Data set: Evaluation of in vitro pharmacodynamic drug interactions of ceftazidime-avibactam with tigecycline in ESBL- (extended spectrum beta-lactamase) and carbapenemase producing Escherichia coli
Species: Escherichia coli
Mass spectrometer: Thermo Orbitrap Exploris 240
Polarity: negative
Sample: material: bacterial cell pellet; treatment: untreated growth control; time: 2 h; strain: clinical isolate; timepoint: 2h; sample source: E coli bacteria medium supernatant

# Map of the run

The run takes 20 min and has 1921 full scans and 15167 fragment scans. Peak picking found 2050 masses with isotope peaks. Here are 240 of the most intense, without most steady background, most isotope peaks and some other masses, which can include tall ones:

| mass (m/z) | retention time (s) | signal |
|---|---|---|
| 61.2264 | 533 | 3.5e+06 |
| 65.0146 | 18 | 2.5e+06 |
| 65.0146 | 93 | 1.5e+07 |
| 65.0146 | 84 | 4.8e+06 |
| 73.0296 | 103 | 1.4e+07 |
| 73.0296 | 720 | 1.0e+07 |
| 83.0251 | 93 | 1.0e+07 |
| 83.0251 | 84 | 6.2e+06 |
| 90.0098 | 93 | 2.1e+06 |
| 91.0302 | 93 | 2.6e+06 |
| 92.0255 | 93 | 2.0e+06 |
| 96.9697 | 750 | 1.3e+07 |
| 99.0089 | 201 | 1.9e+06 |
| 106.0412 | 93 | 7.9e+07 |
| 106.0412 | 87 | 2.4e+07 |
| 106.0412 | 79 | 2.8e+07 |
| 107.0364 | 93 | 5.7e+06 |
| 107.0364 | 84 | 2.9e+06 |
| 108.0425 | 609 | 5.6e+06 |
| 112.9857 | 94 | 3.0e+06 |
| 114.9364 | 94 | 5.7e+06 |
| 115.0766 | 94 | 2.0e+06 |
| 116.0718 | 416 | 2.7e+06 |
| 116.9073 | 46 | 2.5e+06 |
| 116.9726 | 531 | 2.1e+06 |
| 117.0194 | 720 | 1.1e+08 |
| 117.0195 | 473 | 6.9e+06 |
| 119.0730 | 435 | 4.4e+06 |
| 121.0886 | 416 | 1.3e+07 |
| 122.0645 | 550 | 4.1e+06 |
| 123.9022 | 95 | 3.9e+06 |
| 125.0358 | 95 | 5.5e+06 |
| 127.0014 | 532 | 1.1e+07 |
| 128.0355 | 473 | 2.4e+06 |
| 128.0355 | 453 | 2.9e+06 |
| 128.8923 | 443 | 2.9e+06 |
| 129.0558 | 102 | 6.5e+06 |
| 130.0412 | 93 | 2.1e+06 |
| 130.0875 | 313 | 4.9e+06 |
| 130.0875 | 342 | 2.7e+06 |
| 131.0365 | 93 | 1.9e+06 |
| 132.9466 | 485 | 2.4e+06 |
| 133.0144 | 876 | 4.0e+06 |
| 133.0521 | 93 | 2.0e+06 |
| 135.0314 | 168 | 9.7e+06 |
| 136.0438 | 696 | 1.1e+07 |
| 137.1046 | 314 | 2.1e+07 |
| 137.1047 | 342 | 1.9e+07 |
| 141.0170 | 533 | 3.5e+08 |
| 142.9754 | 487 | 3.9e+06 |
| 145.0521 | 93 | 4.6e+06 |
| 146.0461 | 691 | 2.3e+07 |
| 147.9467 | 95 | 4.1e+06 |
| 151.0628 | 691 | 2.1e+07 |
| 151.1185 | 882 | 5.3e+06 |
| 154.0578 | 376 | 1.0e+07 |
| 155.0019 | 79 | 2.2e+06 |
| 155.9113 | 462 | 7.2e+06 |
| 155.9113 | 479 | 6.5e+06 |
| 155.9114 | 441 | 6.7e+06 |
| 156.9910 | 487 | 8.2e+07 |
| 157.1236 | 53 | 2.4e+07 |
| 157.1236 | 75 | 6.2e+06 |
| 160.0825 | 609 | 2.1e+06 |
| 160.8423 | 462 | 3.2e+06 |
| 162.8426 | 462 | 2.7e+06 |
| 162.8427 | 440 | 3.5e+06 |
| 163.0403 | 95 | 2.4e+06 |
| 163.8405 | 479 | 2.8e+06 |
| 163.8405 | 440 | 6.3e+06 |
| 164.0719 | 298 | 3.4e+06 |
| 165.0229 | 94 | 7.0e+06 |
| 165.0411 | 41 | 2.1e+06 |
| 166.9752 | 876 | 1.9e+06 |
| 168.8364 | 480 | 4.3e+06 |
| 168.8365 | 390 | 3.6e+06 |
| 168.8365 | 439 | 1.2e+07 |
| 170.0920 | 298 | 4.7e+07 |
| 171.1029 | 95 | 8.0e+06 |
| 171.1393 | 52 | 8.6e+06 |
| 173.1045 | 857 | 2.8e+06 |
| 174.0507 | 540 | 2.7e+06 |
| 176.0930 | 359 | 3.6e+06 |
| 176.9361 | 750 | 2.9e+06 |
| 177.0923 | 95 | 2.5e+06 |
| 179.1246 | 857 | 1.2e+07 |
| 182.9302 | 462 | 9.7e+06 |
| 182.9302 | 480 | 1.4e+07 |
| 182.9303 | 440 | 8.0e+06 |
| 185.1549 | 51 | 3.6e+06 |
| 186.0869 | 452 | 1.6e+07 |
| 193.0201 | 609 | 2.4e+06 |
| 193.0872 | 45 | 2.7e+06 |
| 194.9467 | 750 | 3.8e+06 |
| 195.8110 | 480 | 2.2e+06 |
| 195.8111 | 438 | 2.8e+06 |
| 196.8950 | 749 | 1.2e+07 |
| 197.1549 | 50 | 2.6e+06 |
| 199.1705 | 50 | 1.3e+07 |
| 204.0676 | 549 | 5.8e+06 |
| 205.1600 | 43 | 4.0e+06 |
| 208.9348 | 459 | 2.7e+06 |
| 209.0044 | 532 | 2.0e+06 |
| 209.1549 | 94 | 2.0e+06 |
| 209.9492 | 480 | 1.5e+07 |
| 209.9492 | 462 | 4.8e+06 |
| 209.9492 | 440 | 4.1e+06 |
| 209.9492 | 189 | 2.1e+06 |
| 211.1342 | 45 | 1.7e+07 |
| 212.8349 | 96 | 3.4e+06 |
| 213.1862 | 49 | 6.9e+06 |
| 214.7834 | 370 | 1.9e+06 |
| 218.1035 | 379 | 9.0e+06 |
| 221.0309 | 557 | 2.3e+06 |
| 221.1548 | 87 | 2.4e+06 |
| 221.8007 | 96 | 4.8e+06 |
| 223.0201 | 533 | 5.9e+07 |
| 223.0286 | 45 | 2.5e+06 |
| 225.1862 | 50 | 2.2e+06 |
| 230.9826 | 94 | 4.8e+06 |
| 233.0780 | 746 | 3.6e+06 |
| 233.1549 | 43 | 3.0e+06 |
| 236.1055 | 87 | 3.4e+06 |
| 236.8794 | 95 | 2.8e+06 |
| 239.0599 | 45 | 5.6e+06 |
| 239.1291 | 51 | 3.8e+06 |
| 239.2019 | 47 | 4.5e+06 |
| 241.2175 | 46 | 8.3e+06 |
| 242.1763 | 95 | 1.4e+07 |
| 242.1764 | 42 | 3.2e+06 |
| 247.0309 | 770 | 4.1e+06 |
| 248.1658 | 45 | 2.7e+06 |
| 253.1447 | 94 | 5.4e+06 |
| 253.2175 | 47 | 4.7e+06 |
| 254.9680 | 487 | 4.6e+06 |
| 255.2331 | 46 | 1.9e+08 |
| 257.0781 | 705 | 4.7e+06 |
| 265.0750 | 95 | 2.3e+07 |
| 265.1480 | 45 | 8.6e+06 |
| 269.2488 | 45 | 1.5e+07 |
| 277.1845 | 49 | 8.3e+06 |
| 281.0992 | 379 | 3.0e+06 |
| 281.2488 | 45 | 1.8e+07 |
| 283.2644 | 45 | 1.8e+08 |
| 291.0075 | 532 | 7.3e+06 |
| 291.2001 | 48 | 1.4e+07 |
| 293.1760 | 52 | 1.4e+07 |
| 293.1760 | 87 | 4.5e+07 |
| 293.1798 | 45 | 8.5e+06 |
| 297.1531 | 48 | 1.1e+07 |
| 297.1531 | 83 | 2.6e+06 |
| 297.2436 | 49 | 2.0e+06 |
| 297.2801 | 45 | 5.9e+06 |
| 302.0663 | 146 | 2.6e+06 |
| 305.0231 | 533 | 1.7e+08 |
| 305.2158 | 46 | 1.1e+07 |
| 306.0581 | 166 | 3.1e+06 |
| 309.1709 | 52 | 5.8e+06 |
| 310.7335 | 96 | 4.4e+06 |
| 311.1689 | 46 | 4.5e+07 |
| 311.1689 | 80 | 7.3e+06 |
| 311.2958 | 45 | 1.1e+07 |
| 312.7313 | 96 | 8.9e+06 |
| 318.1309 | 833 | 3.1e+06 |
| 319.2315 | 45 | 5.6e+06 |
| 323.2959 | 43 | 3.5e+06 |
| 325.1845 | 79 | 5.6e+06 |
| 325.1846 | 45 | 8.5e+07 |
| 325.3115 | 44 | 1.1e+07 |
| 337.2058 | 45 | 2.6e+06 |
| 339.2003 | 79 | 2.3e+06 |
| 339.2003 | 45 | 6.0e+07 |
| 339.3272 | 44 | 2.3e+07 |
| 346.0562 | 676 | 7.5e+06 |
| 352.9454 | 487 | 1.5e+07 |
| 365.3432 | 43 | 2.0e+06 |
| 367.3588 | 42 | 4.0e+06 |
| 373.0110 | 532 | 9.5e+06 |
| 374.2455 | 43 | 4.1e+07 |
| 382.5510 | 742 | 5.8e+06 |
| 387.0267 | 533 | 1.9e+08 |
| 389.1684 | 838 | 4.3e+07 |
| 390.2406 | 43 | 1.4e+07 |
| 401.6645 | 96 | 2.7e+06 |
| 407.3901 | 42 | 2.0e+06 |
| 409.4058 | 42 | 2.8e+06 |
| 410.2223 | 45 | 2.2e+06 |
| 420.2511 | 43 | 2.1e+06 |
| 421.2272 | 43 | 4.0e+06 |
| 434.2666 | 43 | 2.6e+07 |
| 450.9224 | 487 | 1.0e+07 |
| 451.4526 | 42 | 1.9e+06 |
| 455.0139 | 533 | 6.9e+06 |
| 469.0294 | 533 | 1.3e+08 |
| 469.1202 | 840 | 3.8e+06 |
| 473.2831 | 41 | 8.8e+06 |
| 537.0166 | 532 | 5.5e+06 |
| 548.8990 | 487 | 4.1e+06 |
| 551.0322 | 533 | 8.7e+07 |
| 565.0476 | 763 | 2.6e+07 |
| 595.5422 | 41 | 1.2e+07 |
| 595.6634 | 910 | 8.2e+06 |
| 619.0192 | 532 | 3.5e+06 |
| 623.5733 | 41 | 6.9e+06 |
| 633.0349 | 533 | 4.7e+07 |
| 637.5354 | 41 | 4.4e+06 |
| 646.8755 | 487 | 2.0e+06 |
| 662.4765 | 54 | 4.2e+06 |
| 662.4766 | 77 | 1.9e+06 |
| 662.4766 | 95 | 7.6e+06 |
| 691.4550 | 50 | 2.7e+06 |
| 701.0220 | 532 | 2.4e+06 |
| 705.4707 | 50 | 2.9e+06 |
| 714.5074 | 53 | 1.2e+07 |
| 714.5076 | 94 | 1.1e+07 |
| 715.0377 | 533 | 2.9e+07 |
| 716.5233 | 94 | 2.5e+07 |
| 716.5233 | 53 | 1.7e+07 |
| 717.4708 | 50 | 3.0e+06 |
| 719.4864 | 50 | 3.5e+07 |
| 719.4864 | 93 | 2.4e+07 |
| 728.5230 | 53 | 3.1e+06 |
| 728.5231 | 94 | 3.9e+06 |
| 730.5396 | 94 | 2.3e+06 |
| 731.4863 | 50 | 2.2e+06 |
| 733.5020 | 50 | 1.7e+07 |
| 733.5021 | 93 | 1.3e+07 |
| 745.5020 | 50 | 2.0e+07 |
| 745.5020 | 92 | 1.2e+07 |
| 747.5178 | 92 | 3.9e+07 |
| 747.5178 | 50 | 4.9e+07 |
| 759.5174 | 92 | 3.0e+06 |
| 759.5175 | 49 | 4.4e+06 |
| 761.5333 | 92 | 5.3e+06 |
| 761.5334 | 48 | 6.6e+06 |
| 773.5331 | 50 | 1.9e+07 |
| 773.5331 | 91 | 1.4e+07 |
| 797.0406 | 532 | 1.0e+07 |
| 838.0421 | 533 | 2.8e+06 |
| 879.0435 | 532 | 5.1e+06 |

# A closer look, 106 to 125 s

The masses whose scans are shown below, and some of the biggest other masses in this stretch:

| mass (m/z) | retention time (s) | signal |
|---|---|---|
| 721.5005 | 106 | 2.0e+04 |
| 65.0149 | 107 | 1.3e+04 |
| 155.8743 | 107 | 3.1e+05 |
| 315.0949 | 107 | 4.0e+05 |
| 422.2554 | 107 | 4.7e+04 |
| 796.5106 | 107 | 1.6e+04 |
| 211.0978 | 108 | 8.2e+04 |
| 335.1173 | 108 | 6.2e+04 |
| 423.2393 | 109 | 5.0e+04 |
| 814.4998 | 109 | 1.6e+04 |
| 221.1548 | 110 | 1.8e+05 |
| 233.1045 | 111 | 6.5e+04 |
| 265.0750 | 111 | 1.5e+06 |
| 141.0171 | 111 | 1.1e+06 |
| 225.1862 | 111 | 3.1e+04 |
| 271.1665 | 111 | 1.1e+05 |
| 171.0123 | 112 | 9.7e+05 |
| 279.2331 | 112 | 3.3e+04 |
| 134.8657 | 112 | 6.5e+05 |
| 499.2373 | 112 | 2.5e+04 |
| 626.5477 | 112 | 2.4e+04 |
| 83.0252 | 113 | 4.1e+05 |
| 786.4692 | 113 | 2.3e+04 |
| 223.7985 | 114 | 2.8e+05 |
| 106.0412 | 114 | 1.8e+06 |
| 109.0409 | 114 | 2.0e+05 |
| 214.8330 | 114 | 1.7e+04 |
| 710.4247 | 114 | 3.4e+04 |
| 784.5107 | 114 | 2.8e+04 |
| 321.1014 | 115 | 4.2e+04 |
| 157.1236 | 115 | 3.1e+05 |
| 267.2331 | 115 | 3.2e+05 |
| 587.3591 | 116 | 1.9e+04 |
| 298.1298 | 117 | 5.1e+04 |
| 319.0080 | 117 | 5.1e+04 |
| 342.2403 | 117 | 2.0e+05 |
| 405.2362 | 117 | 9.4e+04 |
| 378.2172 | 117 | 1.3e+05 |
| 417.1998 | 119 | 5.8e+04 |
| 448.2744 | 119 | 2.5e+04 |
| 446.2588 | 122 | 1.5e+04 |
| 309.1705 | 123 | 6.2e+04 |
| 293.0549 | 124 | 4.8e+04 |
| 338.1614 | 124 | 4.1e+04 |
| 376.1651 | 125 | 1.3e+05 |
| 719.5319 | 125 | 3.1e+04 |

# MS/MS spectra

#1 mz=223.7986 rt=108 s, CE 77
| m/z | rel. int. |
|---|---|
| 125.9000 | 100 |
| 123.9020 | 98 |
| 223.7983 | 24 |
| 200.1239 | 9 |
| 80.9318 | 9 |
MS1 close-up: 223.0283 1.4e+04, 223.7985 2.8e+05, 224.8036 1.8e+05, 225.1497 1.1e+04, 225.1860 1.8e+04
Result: Likely inorganic or metal-containing ion. A better scan would help confirm this. Confidence 0.78.

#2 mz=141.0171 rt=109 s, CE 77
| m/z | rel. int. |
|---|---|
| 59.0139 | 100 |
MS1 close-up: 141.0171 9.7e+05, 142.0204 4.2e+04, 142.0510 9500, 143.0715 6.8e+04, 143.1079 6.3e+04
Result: Ion formula probably C4H6NaO4-. Another ion of the same compound would help confirm this. Confidence 0.88.
Fragment ions:
m/z 59.0139 C2H3O2- (C2H3NaO2 lost)

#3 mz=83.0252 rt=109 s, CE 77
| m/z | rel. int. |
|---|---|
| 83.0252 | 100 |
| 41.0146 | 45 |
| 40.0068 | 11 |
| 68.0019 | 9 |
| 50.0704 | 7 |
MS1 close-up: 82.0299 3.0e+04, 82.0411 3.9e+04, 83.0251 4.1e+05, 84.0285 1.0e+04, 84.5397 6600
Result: Ion C3H3N2O-, likely [M-H]- of C3H4N2O; structure open. Confidence 0.98.
Fragment ions:
m/z 83.0252 C3H3N2O- precursor
m/z 68.0019 C2N2O-•
Chance of each structure for C3H4N2O [M-H]-:
N-cyanoacetamide, CC(=O)NC#N: 0.43
none of these: 0.57

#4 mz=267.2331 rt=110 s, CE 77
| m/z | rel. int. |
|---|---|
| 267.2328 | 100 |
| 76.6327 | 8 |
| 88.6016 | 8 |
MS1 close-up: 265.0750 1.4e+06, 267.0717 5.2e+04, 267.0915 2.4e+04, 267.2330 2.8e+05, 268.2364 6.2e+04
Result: Ion formula probably C17H31O2-. A better scan would help confirm this.

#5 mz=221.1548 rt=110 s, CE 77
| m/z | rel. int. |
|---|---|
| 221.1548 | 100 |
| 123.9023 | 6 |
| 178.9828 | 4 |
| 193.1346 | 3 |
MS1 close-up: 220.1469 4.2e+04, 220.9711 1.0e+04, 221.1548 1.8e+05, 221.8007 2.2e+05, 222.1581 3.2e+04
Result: Ion formula probably C14H21O2-. Possibly formed in the source.

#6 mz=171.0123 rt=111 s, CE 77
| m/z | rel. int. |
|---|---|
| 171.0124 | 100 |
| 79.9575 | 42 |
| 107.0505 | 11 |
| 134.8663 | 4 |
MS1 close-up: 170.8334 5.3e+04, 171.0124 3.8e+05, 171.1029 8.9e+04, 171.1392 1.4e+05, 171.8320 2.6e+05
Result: Tentatively p-Toluenesulfonic acid, Cc1ccc(S(=O)(=O)O)cc1 (C7H8O3S, [M-H]-). Confidence 0.66. Likely class: Benzene and substituted derivatives.
Fragment ions:
m/z 171.0124 C7H7O3S- precursor
m/z 107.0505 C7H7O- (O2S lost)
Chance of each structure for C7H8O3S [M-H]-:
p-Toluenesulfonic acid, Cc1ccc(S(=O)(=O)O)cc1: 0.66
2-Methylbenzenesulfonic acid, Cc1ccccc1S(=O)(=O)O: 0.19
cyclohexa-2,5-dien-1-ylidenemethanesulfonic acid, O=S(=O)(O)C=C1C=CCC=C1: 0.05
none of these: 0.10

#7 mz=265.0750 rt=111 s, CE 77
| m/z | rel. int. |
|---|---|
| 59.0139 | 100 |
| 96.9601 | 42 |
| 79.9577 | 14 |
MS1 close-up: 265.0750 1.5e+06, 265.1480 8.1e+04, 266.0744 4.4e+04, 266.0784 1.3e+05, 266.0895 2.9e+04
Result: Ion formula probably C10H17O6S-. A better scan would help confirm this. Confidence 0.87.
Fragment ions:
m/z 96.9601 HO4S-
m/z 59.0139 C2H3O2-

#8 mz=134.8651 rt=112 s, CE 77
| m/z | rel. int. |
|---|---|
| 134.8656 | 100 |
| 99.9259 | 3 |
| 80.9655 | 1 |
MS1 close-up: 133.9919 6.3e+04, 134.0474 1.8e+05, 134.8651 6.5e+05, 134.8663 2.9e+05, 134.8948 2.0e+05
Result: Likely inorganic or metal-containing ion. Confidence 0.80.

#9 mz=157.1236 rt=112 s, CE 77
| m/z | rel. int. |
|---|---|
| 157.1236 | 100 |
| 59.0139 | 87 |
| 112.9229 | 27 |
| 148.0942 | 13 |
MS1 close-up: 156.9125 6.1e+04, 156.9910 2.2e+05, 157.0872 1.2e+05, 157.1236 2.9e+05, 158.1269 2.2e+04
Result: Ion C9H17O2-, likely [M-H]- of C9H18O2; structure open. Confidence 0.79. The spectrum may be mixed.
Fragment ions:
m/z 157.1236 C9H17O2- precursor
m/z 59.0139 C2H3O2- (C7H14 lost)
Chance of each structure for C9H18O2 [M-H]-:
Heptyl acetate, CCCCCCCOC(C)=O: 0.28
none of these: 0.72

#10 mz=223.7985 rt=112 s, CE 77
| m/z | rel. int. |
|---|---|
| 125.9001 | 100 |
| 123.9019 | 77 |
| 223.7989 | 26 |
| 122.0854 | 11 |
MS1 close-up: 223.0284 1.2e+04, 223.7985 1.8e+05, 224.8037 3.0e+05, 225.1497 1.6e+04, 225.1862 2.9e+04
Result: Likely inorganic or metal-containing ion. A better scan would help confirm this. Confidence 0.78.

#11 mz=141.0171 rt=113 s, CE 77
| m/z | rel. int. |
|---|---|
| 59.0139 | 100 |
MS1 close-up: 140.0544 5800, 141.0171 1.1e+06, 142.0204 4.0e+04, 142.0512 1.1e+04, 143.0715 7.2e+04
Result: Ion formula probably C4H6NaO4-. Another ion of the same compound would help confirm this. Confidence 0.88.
Fragment ions:
m/z 59.0139 C2H3O2- (C2H3NaO2 lost)

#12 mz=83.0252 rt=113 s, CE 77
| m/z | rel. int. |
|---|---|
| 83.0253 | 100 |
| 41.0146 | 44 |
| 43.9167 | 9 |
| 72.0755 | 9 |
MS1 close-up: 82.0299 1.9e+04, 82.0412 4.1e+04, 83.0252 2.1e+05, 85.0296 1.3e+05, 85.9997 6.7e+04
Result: Composition C3H3N2O-; not identified further. Confidence 1.00.

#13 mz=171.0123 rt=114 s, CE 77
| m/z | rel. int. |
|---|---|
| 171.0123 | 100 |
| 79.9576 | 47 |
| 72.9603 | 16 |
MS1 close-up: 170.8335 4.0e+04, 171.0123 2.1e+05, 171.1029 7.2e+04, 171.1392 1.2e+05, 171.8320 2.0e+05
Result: Ion C7H7O3S-, likely [M-H]- of C7H8O3S; structure open. A better scan would help confirm this. Confidence 0.92. The spectrum may be mixed.
Chance of each structure for C7H8O3S [M-H]-:
p-Toluenesulfonic acid, Cc1ccc(S(=O)(=O)O)cc1: 0.43
2-Methylbenzenesulfonic acid, Cc1ccccc1S(=O)(=O)O: 0.14
3-methylbenzenesulfonic acid, Cc1cccc(S(=O)(=O)O)c1: 0.10
none of these: 0.33

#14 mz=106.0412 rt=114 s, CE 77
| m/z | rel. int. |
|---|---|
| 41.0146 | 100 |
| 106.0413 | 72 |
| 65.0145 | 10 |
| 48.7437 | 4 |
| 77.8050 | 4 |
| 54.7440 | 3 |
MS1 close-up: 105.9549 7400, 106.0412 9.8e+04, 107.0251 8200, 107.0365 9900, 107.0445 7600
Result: Ion C5H4N3-, likely [M-H]- of C5H5N3; structure open. Confidence 0.89.
Fragment ions:
m/z 106.0413 C5H4N3- precursor
m/z 65.0145 C3HN2- (C2H3N lost)
Chance of each structure for C5H5N3 [M-H]-:
5-ethynyl-1H-imidazol-2-amine, C#Cc1cnc(N)[nH]1: 0.11
CC(CC#N)=NC#N (in silico): 0.04
none of these: 0.85

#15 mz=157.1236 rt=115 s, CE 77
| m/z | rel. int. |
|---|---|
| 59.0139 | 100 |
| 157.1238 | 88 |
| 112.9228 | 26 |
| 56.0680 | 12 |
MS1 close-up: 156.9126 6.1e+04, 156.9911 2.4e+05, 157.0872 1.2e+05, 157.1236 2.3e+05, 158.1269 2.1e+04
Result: Ion C9H17O2-, likely [M-H]- of C9H18O2; structure open. Confidence 0.77. The spectrum may be mixed.
Fragment ions:
m/z 157.1238 C9H17O2- precursor
m/z 59.0139 C2H3O2- (C7H14 lost)

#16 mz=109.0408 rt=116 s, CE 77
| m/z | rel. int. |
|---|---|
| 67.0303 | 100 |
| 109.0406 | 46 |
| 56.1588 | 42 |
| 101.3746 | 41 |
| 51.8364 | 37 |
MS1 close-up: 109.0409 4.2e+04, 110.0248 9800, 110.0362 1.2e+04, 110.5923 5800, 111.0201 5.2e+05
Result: Composition C5H5N2O-; not identified further. A better scan would help confirm this.

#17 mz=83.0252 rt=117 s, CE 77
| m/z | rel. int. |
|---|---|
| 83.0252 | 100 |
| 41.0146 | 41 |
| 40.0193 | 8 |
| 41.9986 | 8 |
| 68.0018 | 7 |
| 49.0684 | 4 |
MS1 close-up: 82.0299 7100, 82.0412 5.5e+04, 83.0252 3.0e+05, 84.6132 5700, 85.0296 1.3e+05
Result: Ion C3H3N2O-, likely [M-H]- of C3H4N2O; structure open. Confidence 0.97.
Fragment ions:
m/z 83.0252 C3H3N2O- precursor
m/z 68.0018 C2N2O-•
m/z 41.9986 CNO- (C2H3N lost)
m/z 40.0193 C2H2N- (HNCO lost)
Chance of each structure for C3H4N2O [M-H]-:
N-cyanoacetamide, CC(=O)NC#N: 0.25
none of these: 0.75

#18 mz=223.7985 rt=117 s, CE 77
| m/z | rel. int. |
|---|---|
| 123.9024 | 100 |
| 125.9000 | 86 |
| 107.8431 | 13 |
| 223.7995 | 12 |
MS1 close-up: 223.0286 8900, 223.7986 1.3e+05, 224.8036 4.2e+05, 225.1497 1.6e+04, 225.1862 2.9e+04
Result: Likely inorganic or metal-containing ion. A better scan would help confirm this. Confidence 0.78.

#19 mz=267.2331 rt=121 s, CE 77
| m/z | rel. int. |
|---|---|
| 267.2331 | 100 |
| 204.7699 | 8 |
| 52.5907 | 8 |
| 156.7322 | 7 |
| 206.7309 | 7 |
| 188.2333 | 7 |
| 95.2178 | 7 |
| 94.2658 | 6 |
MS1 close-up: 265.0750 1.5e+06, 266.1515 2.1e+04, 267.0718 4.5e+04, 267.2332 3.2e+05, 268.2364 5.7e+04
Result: Ion formula probably C17H31O2-. A better scan would help confirm this.

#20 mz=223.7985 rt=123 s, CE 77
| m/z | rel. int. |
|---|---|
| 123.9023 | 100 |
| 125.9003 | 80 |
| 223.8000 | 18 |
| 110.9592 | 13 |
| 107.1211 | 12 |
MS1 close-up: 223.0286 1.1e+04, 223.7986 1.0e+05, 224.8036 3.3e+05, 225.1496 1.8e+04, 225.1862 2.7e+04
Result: Likely inorganic or metal-containing ion. Confidence 0.65.

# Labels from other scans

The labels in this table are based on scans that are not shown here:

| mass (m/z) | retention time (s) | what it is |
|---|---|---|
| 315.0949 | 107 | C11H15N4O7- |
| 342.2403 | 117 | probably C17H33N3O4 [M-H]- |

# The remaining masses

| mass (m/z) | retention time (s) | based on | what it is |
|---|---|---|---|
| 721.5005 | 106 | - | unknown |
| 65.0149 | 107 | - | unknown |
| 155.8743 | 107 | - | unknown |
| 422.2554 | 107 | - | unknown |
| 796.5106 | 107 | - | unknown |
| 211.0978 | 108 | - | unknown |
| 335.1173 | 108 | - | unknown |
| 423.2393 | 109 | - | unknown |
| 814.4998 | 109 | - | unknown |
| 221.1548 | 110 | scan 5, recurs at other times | tentatively C14H21O2- (perhaps background, or a peak's tail) |
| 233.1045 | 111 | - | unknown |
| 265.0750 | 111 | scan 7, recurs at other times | tentatively C10H17O6S- (perhaps background, or a peak's tail) |
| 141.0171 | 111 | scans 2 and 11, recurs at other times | tentatively C4H6NaO4- (perhaps background, or a peak's tail) |
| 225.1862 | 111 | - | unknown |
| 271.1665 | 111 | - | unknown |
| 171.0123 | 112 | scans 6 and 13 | tentatively p-Toluenesulfonic acid, C7H8O3S [M-H]-, usually a lab contaminant |
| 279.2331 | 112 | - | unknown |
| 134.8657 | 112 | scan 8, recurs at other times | probably an inorganic or metal-containing ion (perhaps background, or a peak's tail) |
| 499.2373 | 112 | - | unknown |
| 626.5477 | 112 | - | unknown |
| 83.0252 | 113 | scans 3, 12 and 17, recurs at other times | probably C3H4N2O [M-H]- (perhaps background, or a peak's tail) |
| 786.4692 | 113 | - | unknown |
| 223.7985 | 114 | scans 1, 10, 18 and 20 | probably an inorganic or metal-containing ion |
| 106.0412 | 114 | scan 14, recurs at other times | probably C5H5N3 [M-H]- (perhaps background, or a peak's tail) |
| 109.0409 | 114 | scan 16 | probably C5H5N2O- |
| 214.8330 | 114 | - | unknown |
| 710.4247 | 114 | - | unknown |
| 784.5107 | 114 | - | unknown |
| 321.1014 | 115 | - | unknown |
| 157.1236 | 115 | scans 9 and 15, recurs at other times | probably C9H18O2 [M-H]- (the spectrum may be mixed) (perhaps background, or a peak's tail) |
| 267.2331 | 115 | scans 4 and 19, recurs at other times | tentatively C17H31O2- (perhaps background, or a peak's tail) |
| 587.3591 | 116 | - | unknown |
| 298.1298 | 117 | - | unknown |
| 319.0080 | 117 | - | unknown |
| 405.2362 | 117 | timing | probably [M+NO3]- of the molecule that gives 342.2403 (C17H33N3O4) |
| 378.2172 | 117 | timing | probably [M+Cl]- of the molecule that gives 342.2403 (C17H33N3O4) |
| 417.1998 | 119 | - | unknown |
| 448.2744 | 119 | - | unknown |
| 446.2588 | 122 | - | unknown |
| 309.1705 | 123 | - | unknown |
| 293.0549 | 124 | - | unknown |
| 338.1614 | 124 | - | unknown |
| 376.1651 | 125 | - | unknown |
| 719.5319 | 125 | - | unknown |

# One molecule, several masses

- At 117 s, 3 masses probably come from one molecule, C17H33N3O4: 342.2403 [M-H]-, 378.2172 [M+Cl]- and 405.2362 [M+NO3]-.